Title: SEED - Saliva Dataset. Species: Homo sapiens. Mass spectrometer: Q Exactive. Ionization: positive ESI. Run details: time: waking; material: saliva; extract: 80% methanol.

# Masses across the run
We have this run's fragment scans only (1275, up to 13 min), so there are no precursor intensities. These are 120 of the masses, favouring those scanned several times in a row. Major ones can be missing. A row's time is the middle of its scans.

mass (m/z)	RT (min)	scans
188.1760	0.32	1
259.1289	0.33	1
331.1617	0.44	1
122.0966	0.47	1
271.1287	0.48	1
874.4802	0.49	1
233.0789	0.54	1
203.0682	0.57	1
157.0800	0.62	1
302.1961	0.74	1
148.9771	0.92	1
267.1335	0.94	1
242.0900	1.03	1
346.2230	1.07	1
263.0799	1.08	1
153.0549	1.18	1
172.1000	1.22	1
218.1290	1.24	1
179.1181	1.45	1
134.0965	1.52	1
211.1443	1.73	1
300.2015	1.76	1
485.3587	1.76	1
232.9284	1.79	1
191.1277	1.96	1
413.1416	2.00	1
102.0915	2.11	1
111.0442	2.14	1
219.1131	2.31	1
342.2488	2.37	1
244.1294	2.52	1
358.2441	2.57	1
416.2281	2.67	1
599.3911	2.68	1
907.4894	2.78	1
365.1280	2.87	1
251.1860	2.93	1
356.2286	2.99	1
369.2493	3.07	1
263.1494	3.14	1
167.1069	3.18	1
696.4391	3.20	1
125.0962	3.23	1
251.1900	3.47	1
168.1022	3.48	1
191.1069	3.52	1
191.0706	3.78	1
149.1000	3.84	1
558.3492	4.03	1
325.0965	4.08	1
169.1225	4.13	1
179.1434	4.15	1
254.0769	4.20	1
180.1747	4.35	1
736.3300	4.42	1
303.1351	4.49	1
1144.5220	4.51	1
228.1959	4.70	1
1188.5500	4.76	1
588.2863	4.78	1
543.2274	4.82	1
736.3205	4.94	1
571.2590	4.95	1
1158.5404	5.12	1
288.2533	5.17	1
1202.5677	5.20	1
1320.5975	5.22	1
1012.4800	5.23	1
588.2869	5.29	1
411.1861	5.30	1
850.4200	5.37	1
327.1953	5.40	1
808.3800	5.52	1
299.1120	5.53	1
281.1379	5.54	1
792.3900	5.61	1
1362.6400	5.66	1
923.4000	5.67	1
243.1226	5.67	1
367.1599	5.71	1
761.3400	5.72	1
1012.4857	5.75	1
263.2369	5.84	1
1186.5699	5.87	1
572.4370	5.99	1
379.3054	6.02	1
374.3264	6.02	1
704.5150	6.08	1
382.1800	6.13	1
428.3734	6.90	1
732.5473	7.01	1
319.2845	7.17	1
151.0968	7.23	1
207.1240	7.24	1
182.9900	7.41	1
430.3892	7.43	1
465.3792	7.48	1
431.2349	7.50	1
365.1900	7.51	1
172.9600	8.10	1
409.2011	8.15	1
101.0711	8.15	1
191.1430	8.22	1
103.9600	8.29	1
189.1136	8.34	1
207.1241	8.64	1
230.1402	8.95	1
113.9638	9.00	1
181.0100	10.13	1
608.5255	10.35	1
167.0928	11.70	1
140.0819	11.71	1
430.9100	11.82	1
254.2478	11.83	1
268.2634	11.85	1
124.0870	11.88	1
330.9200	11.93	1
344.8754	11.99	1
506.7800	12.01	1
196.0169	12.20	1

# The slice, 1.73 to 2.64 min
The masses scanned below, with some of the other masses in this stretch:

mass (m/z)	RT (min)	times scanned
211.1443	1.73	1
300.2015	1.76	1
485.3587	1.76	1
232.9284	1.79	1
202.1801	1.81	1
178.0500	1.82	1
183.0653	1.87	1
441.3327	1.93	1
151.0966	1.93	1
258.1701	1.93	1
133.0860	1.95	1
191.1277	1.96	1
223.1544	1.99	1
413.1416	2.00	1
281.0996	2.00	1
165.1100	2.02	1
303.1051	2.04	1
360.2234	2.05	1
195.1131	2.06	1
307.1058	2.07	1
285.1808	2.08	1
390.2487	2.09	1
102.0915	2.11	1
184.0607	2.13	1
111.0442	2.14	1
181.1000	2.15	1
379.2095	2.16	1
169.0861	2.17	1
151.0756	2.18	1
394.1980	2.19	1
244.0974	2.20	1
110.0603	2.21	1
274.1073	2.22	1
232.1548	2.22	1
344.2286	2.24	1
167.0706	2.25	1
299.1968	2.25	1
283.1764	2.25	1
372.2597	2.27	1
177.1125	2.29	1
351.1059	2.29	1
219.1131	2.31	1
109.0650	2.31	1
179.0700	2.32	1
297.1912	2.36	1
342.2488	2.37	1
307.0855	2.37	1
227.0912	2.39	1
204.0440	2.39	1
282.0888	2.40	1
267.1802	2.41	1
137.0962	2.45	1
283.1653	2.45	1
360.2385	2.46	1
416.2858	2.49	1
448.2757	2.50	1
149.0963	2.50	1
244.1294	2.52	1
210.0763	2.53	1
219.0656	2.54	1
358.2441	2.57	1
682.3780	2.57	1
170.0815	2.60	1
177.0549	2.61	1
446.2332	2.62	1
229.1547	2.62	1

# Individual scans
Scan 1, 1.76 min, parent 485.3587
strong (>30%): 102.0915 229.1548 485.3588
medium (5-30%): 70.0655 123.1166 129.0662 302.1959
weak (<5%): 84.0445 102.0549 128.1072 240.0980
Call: Ion C26H49N2O6+, likely [M+H]+ of C26H48N2O6; structure open.
Peak assignments: 70.0655 C4H8N+ | 102.0915 C5H12NO+ | 123.1166 C9H15+ | 128.1072 C7H14NO+ | 129.0662 C5H9N2O2+ | 229.1548 C11H21N2O3+ | 302.1959 C15H28NO5+ | 485.3588 C26H49N2O6+ (precursor)
Candidates for C26H48N2O6 [M+H]+, with the chance of each: CC1(C)CC(OC(=O)CCC(=O)OC2CC(C)(C)N(CCO)C(C)(C)C2)CC(C)(C)N1CCO: 0.45 | CC(O)N1C(C)(C)CC(OC(=O)CCC(=O)OC2CC(C)(C)N(C(C)O)C(C)(C)C2)CC1(C)C: 0.16 | CCON1C(C)(C)CC(OC(=O)CCC(=O)OC2CC(C)(C)N(OCC)C(C)(C)C2)CC1(C)C: 0.13 | CC1(C)CC(C(CC(=O)O)(C(=O)O)C2CC(C)(C)N(CCO)C(C)(C)C2)CC(C)(C)N1CCO: 0.04 | something else: 0.22

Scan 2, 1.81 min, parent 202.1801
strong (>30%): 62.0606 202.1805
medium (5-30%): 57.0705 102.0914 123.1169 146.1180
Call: Likely 4-Hydroxy-1-(2-hydroxyethyl)-2,2,6,6-tetramethylpiperidine, CC1(C)CC(O)CC(C)(C)N1CCO (C11H23NO2, [M+H]+).
Peak assignments: 57.0705 C4H9+ | 62.0606 C2H8NO+ | 102.0914 C5H12NO+ | 123.1169 C9H15+ | 146.1180 C7H16NO2+ loss of C4H8 | 202.1805 C11H24NO2+ (precursor)
Candidates for C11H23NO2 [M+H]+, with the chance of each: 4-Hydroxy-1-(2-hydroxyethyl)-2,2,6,6-tetramethylpiperidine, CC1(C)CC(O)CC(C)(C)N1CCO: 0.85 | something else: 0.15

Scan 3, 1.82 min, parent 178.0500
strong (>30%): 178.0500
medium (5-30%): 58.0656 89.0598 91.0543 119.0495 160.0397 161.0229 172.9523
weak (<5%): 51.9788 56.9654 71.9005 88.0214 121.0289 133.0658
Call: The ion is C9H8NO3+.
Peak assignments: 91.0543 C7H7+ loss of C2HNO3 | 119.0495 C8H7O+ loss of CHNO2 | 121.0289 C7H5O2+ loss of C2H3NO | 160.0397 C9H6NO2+ loss of H2O | 161.0229 C9H5O3+ loss of NH3 | 178.0500 C9H8NO3+ (precursor)

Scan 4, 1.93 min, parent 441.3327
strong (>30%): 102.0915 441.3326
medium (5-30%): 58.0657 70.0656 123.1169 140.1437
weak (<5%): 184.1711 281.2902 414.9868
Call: Ion C24H45N2O5+, likely [M+H]+ of C24H44N2O5; structure open.
Peak assignments: 58.0657 C3H8N+ | 70.0656 C4H8N+ | 102.0915 C5H12NO+ | 123.1169 C9H15+ | 140.1437 C9H18N+ | 441.3326 C24H45N2O5+ (precursor)

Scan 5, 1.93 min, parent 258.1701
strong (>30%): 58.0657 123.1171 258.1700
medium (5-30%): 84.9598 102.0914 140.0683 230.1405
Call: Ion C13H24NO4+, likely [M+H]+ of C13H23NO4; structure open.
Peak assignments: 58.0657 C3H8N+ | 102.0914 C5H12NO+ | 123.1171 C9H15+ | 258.1700 C13H24NO4+ (precursor)
Candidates for C13H23NO4 [M+H]+, with the chance of each: 4-oxo-4-(2,2,6,6-tetramethylpiperidin-4-yl)oxybutanoic acid, CC1(C)CC(OC(=O)CCC(=O)O)CC(C)(C)N1: 0.27 | COC(=O)CC(=O)OC1CC(C)(C)NC(C)(C)C1: 0.08 | something else: 0.65

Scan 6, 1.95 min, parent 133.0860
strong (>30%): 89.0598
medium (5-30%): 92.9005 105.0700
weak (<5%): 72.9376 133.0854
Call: Ion C6H13O3+, likely [M+H]+ of C6H12O3; structure open.
Peak assignments: 89.0598 C4H9O2+ loss of C2H4O | 133.0854 C6H13O3+ (precursor)
Candidates for C6H12O3 [M+H]+, with the chance of each: Paraldehyde, CC1OC(C)OC(C)O1: 0.17 | 9-Crown-3, C1COCCOCCO1: 0.17 | something else: 0.66

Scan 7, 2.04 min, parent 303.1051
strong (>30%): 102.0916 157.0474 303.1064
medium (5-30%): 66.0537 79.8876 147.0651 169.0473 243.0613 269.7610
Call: Tentative composition C11H20NaO8+. This ion alone may not settle the call.
Peak assignments: 147.0651 C6H11O4+ | 157.0474 C5H10NaO4+ | 169.0473 C6H10NaO4+ | 303.1064 C11H20NaO8+ (precursor)

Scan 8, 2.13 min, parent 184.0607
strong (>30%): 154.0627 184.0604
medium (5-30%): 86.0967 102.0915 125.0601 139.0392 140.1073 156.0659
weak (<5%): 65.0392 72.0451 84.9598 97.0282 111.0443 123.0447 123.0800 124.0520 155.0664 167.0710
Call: Tentative composition C8H10NO4+.

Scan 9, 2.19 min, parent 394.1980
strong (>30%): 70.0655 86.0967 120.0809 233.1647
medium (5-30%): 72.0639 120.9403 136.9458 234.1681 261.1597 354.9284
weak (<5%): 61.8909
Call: Ion C19H28N3O6+, likely [M+H]+ of C19H27N3O6; structure open. Class: Carboxylic acids and derivatives.
Peak assignments: 70.0655 C4H8N+ | 86.0967 C5H12N+ | 120.0809 C8H10N+ | 233.1647 C14H21N2O+ | 261.1597 C15H21N2O2+
Candidates for C19H27N3O6 [M+H]+, with the chance of each: Ile-Phe-Asp, CCC(C)C(N)C(=O)NC(Cc1ccccc1)C(=O)NC(CC(=O)O)C(=O)O: 0.51 | Leu-Phe-Asp, CC(C)CC(N)C(=O)NC(Cc1ccccc1)C(=O)NC(CC(=O)O)C(=O)O: 0.09 | something else: 0.40

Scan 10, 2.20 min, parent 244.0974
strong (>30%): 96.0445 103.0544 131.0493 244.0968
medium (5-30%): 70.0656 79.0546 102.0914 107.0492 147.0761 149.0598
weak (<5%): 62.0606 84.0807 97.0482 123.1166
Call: The ion is C14H14NO3+. Class: Phenylpropanoic acids.
Peak assignments: 70.0656 C4H8N+ | 79.0546 C6H7+ | 96.0445 C5H6NO+ | 103.0544 C8H7+ | 107.0492 C7H7O+ | 131.0493 C9H7O+ | 149.0598 C9H9O2+ loss of C5H5NO | 244.0968 C14H14NO3+ (precursor)

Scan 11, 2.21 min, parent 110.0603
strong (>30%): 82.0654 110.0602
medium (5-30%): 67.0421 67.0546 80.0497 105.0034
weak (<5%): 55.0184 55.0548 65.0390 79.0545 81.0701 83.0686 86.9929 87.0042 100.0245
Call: The ion is C6H8NO+.
Peak assignments: 55.0548 C4H7+ loss of C2HNO | 67.0546 C5H7+ loss of HNCO | 80.0497 C5H6N+ loss of CH2O | 82.0654 C5H8N+ loss of CO | 110.0602 C6H8NO+ (precursor)

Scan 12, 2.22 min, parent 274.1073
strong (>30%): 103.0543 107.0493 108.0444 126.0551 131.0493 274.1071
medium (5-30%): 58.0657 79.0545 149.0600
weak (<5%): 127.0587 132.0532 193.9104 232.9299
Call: The ion is C15H16NO4+.
Peak assignments: 58.0657 C3H8N+ | 79.0545 C6H7+ | 103.0543 C8H7+ | 107.0493 C7H7O+ | 108.0444 C6H6NO+ | 126.0551 C6H8NO2+ | 131.0493 C9H7O+ | 149.0600 C9H9O2+ | 274.1071 C15H16NO4+ (precursor)
Candidates for C15H15NO4 [M+H]+, with the chance of each: Cc1cc(O)cc(=O)n1C(Cc1ccccc1)C(=O)O: 0.15 | Cc1c(O)c(=O)ccn1C(Cc1ccccc1)C(=O)O: 0.15 | something else: 0.70

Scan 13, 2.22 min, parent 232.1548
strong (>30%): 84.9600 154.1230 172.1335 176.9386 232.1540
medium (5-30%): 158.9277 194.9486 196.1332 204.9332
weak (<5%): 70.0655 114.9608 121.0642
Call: The ion is C11H22NO4+. Class: Carboxylic acids and derivatives. This scan alone may not settle the call.
Peak assignments: 70.0655 C4H8N+ | 121.0642 C8H9O+ | 154.1230 C9H16NO+ loss of C2H6O3 | 172.1335 C9H18NO2+ loss of C2H4O2 | 196.1332 C11H18NO2+ loss of 2 H2O | 232.1540 C11H22NO4+ (precursor)

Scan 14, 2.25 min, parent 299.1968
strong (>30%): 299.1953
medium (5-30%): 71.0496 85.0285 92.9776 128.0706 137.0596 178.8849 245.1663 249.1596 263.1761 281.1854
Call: Tentative composition C15H27N2O4+.
Peak assignments: 71.0496 C4H7O+ | 85.0285 C4H5O2+ | 128.0706 C6H10NO2+ | 137.0596 C8H9O2+ | 249.1596 C14H21N2O2+ | 263.1761 C15H23N2O2+ loss of 2 H2O | 281.1854 C15H25N2O3+ loss of H2O | 299.1953 C15H27N2O4+ (precursor)

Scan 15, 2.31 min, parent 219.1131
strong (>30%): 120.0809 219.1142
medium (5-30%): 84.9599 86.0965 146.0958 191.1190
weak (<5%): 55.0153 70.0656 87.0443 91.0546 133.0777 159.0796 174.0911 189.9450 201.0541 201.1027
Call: The ion is C12H15N2O2+. Class: Carboxylic acids and derivatives.
Peak assignments: 87.0443 C4H7O2+ | 91.0546 C7H7+ | 120.0809 C8H10N+ loss of C4H5NO2 | 146.0958 C10H12N+ loss of C2H3NO2 | 174.0911 C11H12NO+ loss of CH3NO | 191.1190 C11H15N2O+ loss of CO | 201.1027 C12H13N2O+ loss of H2O | 219.1142 C12H15N2O2+ (precursor)
Candidates for C12H14N2O2 [M+H]+, with the chance of each: Cyclo(L-Phe-Ala), CC1NC(=O)C(Cc2ccccc2)NC1=O: 0.46 | something else: 0.54

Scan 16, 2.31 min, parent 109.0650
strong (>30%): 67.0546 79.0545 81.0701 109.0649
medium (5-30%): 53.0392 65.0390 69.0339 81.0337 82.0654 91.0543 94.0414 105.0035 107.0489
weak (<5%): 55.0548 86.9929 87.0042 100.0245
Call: Ion C7H9O+, likely [M+H]+ of C7H8O; structure open.
Peak assignments: 53.0392 C4H5+ loss of C3H4O | 55.0548 C4H7+ loss of C3H2O | 65.0390 C5H5+ loss of C2H4O | 67.0546 C5H7+ loss of C2H2O | 69.0339 C4H5O+ loss of C3H4 | 79.0545 C6H7+ loss of CH2O | 81.0337 C5H5O+ loss of C2H4 | 81.0701 C6H9+ loss of CO | 91.0543 C7H7+ loss of H2O | 94.0414 C6H6O+• | 109.0649 C7H9O+ (precursor)

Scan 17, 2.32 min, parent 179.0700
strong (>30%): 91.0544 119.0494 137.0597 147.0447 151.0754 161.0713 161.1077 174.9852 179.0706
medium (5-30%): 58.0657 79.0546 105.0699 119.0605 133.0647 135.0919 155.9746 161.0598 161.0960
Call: Ion C10H11O3+, likely [M+H]+ of C10H10O3; structure open.
Peak assignments: 79.0546 C6H7+ | 91.0544 C7H7+ loss of C3H4O3 | 105.0699 C8H9+ loss of C2H2O3 | 119.0494 C8H7O+ loss of C2H4O2 | 133.0647 C9H9O+ loss of CH2O2 | 137.0597 C8H9O2+ loss of C2H2O | 147.0447 C9H7O2+ loss of CH4O | 151.0754 C9H11O2+ loss of CO | 161.0598 C10H9O2+ loss of H2O | 179.0706 C10H11O3+ (precursor)
Candidates for C10H10O3 [M+H]+, with the chance of each: Coniferyl aldehyde, COc1cc(C=CC=O)ccc1O: 0.07 | 3-(3-hydroxy-4-methoxyphenyl)prop-2-enal, COc1ccc(C=CC=O)cc1O: 0.05 | something else: 0.88

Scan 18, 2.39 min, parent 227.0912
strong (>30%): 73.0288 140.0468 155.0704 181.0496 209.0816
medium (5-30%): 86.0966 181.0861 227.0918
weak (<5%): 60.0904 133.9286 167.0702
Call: Level 4: C11H14O5 | [M+H]+.
Peak assignments: 73.0288 C3H5O2+ | 140.0468 C7H8O3+• | 155.0704 C8H11O3+ loss of C3H4O2 | 181.0496 C9H9O4+ loss of C2H6O | 181.0861 C10H13O3+ loss of CH2O2 | 209.0816 C11H13O4+ loss of H2O | 227.0918 C11H15O5+ (precursor)

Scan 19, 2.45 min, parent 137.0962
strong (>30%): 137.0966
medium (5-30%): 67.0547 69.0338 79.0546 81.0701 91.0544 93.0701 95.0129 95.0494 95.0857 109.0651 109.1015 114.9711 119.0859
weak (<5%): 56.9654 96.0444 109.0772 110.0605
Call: The ion is C9H13O+.
Peak assignments: 67.0547 C5H7+ loss of C4H6O | 69.0338 C4H5O+ loss of C5H8 | 79.0546 C6H7+ loss of C3H6O | 81.0701 C6H9+ loss of C3H4O | 91.0544 C7H7+ loss of C2H6O | 93.0701 C7H9+ loss of C2H4O | 95.0494 C6H7O+ loss of C3H6 | 95.0857 C7H11+ loss of C2H2O | 109.0651 C7H9O+ loss of C2H4 | 109.1015 C8H13+ loss of CO | 119.0859 C9H11+ loss of H2O | 137.0966 C9H13O+ (precursor)

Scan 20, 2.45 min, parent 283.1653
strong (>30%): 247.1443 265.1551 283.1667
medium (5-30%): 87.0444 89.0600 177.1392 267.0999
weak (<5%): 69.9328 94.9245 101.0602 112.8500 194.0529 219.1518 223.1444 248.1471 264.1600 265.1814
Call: Ion C14H23N2O4+, likely [M+H]+ of C14H22N2O4; structure open.
Peak assignments: 87.0444 C4H7O2+ | 101.0602 C5H9O2+ | 177.1392 C11H17N2+ | 223.1444 C12H19N2O2+ loss of C2H4O2 | 247.1443 C14H19N2O2+ loss of 2 H2O | 265.1551 C14H21N2O3+ loss of H2O | 283.1667 C14H23N2O4+ (precursor)

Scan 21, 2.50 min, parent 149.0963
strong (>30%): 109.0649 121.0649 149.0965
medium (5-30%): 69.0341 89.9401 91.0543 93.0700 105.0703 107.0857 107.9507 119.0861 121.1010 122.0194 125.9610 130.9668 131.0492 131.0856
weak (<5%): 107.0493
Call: The ion is C10H13O+.
Peak assignments: 69.0341 C4H5O+ loss of C6H8 | 91.0543 C7H7+ loss of C3H6O | 93.0700 C7H9+ loss of C3H4O | 105.0703 C8H9+ loss of C2H4O | 107.0493 C7H7O+ loss of C3H6 | 107.0857 C8H11+ loss of C2H2O | 109.0649 C7H9O+ loss of C3H4 | 119.0861 C9H11+ loss of CH2O | 121.0649 C8H9O+ loss of C2H4 | 121.1010 C9H13+ loss of CO | 131.0856 C10H11+ loss of H2O | 149.0965 C10H13O+ (precursor)

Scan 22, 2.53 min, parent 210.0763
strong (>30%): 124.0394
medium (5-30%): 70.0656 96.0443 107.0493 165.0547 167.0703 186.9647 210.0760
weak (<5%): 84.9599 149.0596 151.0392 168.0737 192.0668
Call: Ion C10H12NO4+, likely [M+H]+ of C10H11NO4; structure open.
Peak assignments: 70.0656 C4H8N+ | 96.0443 C5H6NO+ | 107.0493 C7H7O+ | 124.0394 C6H6NO2+ loss of C4H6O2 | 165.0547 C9H9O3+ loss of CH3NO | 167.0703 C9H11O3+ loss of HNCO | 210.0760 C10H12NO4+ (precursor)

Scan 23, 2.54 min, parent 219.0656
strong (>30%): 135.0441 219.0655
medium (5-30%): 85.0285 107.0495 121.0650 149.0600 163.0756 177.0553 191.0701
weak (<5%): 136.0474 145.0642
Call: The ion is C12H11O4+.
Peak assignments: 85.0285 C4H5O2+ | 107.0495 C7H7O+ | 121.0650 C8H9O+ loss of C4H2O3 | 135.0441 C8H7O2+ loss of C4H4O2 | 149.0600 C9H9O2+ loss of C3H2O2 | 163.0756 C10H11O2+ loss of C2O2 | 177.0553 C10H9O3+ loss of C2H2O | 191.0701 C11H11O3+ loss of CO | 219.0655 C12H11O4+ (precursor)

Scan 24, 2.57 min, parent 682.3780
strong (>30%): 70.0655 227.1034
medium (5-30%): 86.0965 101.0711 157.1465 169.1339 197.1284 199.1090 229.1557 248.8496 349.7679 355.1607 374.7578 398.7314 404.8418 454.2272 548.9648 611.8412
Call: Ion C31H52N7O10+, likely [M+H]+ of C31H51N7O10; structure open. Class: Carboxylic acids and derivatives.
Peak assignments: 70.0655 C4H8N+ | 86.0965 C5H12N+ | 101.0711 C4H9N2O+ | 169.1339 C9H17N2O+ | 197.1284 C10H17N2O2+ | 199.1090 C9H15N2O3+ | 229.1557 C11H21N2O3+ | 454.2272 C15H32N7O9+

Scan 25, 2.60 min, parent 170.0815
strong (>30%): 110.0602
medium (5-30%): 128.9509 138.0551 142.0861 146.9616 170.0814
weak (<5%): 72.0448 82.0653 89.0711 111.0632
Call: The ion is C8H12NO3+.
Peak assignments: 110.0602 C6H8NO+ loss of C2H4O2 | 138.0551 C7H8NO2+ loss of CH4O | 142.0861 C7H12NO2+ loss of CO | 170.0814 C8H12NO3+ (precursor)

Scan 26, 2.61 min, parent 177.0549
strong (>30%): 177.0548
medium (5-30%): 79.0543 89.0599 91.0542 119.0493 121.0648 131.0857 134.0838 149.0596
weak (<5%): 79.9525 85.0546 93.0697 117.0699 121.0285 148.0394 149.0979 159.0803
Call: Ion C10H9O3+, likely [M+H]+ of C10H8O3; structure open.
Peak assignments: 79.0543 C6H7+ loss of C4H2O3 | 91.0542 C7H7+ loss of C3H2O3 | 93.0697 C7H9+ loss of C3O3 | 119.0493 C8H7O+ loss of C2H2O2 | 121.0285 C7H5O2+ loss of C3H4O | 121.0648 C8H9O+ loss of C2O2 | 149.0596 C9H9O2+ loss of CO | 177.0548 C10H9O3+ (precursor)

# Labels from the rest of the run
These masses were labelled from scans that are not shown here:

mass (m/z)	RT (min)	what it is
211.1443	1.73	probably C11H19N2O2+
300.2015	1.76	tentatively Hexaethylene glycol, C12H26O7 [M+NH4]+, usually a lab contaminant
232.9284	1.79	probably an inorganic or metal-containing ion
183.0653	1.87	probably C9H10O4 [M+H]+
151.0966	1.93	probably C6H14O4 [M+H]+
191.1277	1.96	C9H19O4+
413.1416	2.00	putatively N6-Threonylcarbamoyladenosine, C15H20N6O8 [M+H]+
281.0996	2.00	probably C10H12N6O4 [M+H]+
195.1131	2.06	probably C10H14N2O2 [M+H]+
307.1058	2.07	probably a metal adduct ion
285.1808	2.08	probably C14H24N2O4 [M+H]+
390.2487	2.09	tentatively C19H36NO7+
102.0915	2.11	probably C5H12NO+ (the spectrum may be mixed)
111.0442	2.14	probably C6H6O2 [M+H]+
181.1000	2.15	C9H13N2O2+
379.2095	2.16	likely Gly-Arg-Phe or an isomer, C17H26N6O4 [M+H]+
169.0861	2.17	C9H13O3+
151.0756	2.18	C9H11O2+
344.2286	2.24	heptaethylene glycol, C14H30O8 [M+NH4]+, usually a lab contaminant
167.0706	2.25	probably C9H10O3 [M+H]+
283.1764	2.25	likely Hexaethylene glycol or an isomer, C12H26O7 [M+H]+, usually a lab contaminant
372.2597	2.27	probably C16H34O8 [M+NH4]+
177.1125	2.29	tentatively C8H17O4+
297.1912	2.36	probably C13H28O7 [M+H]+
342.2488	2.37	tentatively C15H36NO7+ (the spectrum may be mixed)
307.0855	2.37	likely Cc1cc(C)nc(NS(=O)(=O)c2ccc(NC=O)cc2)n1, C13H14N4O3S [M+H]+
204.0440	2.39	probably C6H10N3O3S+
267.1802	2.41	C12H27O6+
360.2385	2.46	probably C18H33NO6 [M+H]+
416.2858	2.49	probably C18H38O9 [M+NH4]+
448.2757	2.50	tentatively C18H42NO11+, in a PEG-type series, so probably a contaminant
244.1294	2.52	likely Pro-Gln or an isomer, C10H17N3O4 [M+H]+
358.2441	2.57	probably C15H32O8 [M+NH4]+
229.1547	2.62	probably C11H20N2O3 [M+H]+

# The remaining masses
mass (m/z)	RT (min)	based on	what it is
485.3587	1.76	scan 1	probably C26H48N2O6 [M+H]+
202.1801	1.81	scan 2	likely 4-Hydroxy-1-(2-hydroxyethyl)-2,2,6,6-tetramethylpiperidine, C11H23NO2 [M+H]+, usually a lab contaminant
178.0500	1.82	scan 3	C9H8NO3+
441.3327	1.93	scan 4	probably C24H44N2O5 [M+H]+
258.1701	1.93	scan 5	probably C13H23NO4 [M+H]+
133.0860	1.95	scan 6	probably C6H12O3 [M+H]+
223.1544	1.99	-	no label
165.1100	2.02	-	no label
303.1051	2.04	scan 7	tentatively C11H20NaO8+
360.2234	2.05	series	likely a PEG-type polymer or detergent, one of a series 44.026 Da apart in neutral mass
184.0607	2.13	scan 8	tentatively C8H10NO4+
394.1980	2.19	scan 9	probably C19H27N3O6 [M+H]+
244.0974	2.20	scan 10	C14H14NO3+
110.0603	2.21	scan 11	C6H8NO+
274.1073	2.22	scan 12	C15H16NO4+
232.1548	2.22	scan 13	probably C11H22NO4+
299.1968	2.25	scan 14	tentatively C15H27N2O4+
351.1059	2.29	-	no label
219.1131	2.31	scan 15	C12H15N2O2+
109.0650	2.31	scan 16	probably C7H8O [M+H]+
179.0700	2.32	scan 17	probably C10H10O3 [M+H]+
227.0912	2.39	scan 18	probably C11H14O5 [M+H]+
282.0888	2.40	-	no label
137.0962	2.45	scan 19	C9H13O+
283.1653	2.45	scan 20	probably C14H22N2O4 [M+H]+
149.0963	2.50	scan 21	C10H13O+
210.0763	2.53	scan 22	probably C10H11NO4 [M+H]+
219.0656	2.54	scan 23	C12H11O4+
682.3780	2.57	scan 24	probably C31H51N7O10 [M+H]+
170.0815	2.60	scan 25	C8H12NO3+
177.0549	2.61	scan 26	probably C10H8O3 [M+H]+
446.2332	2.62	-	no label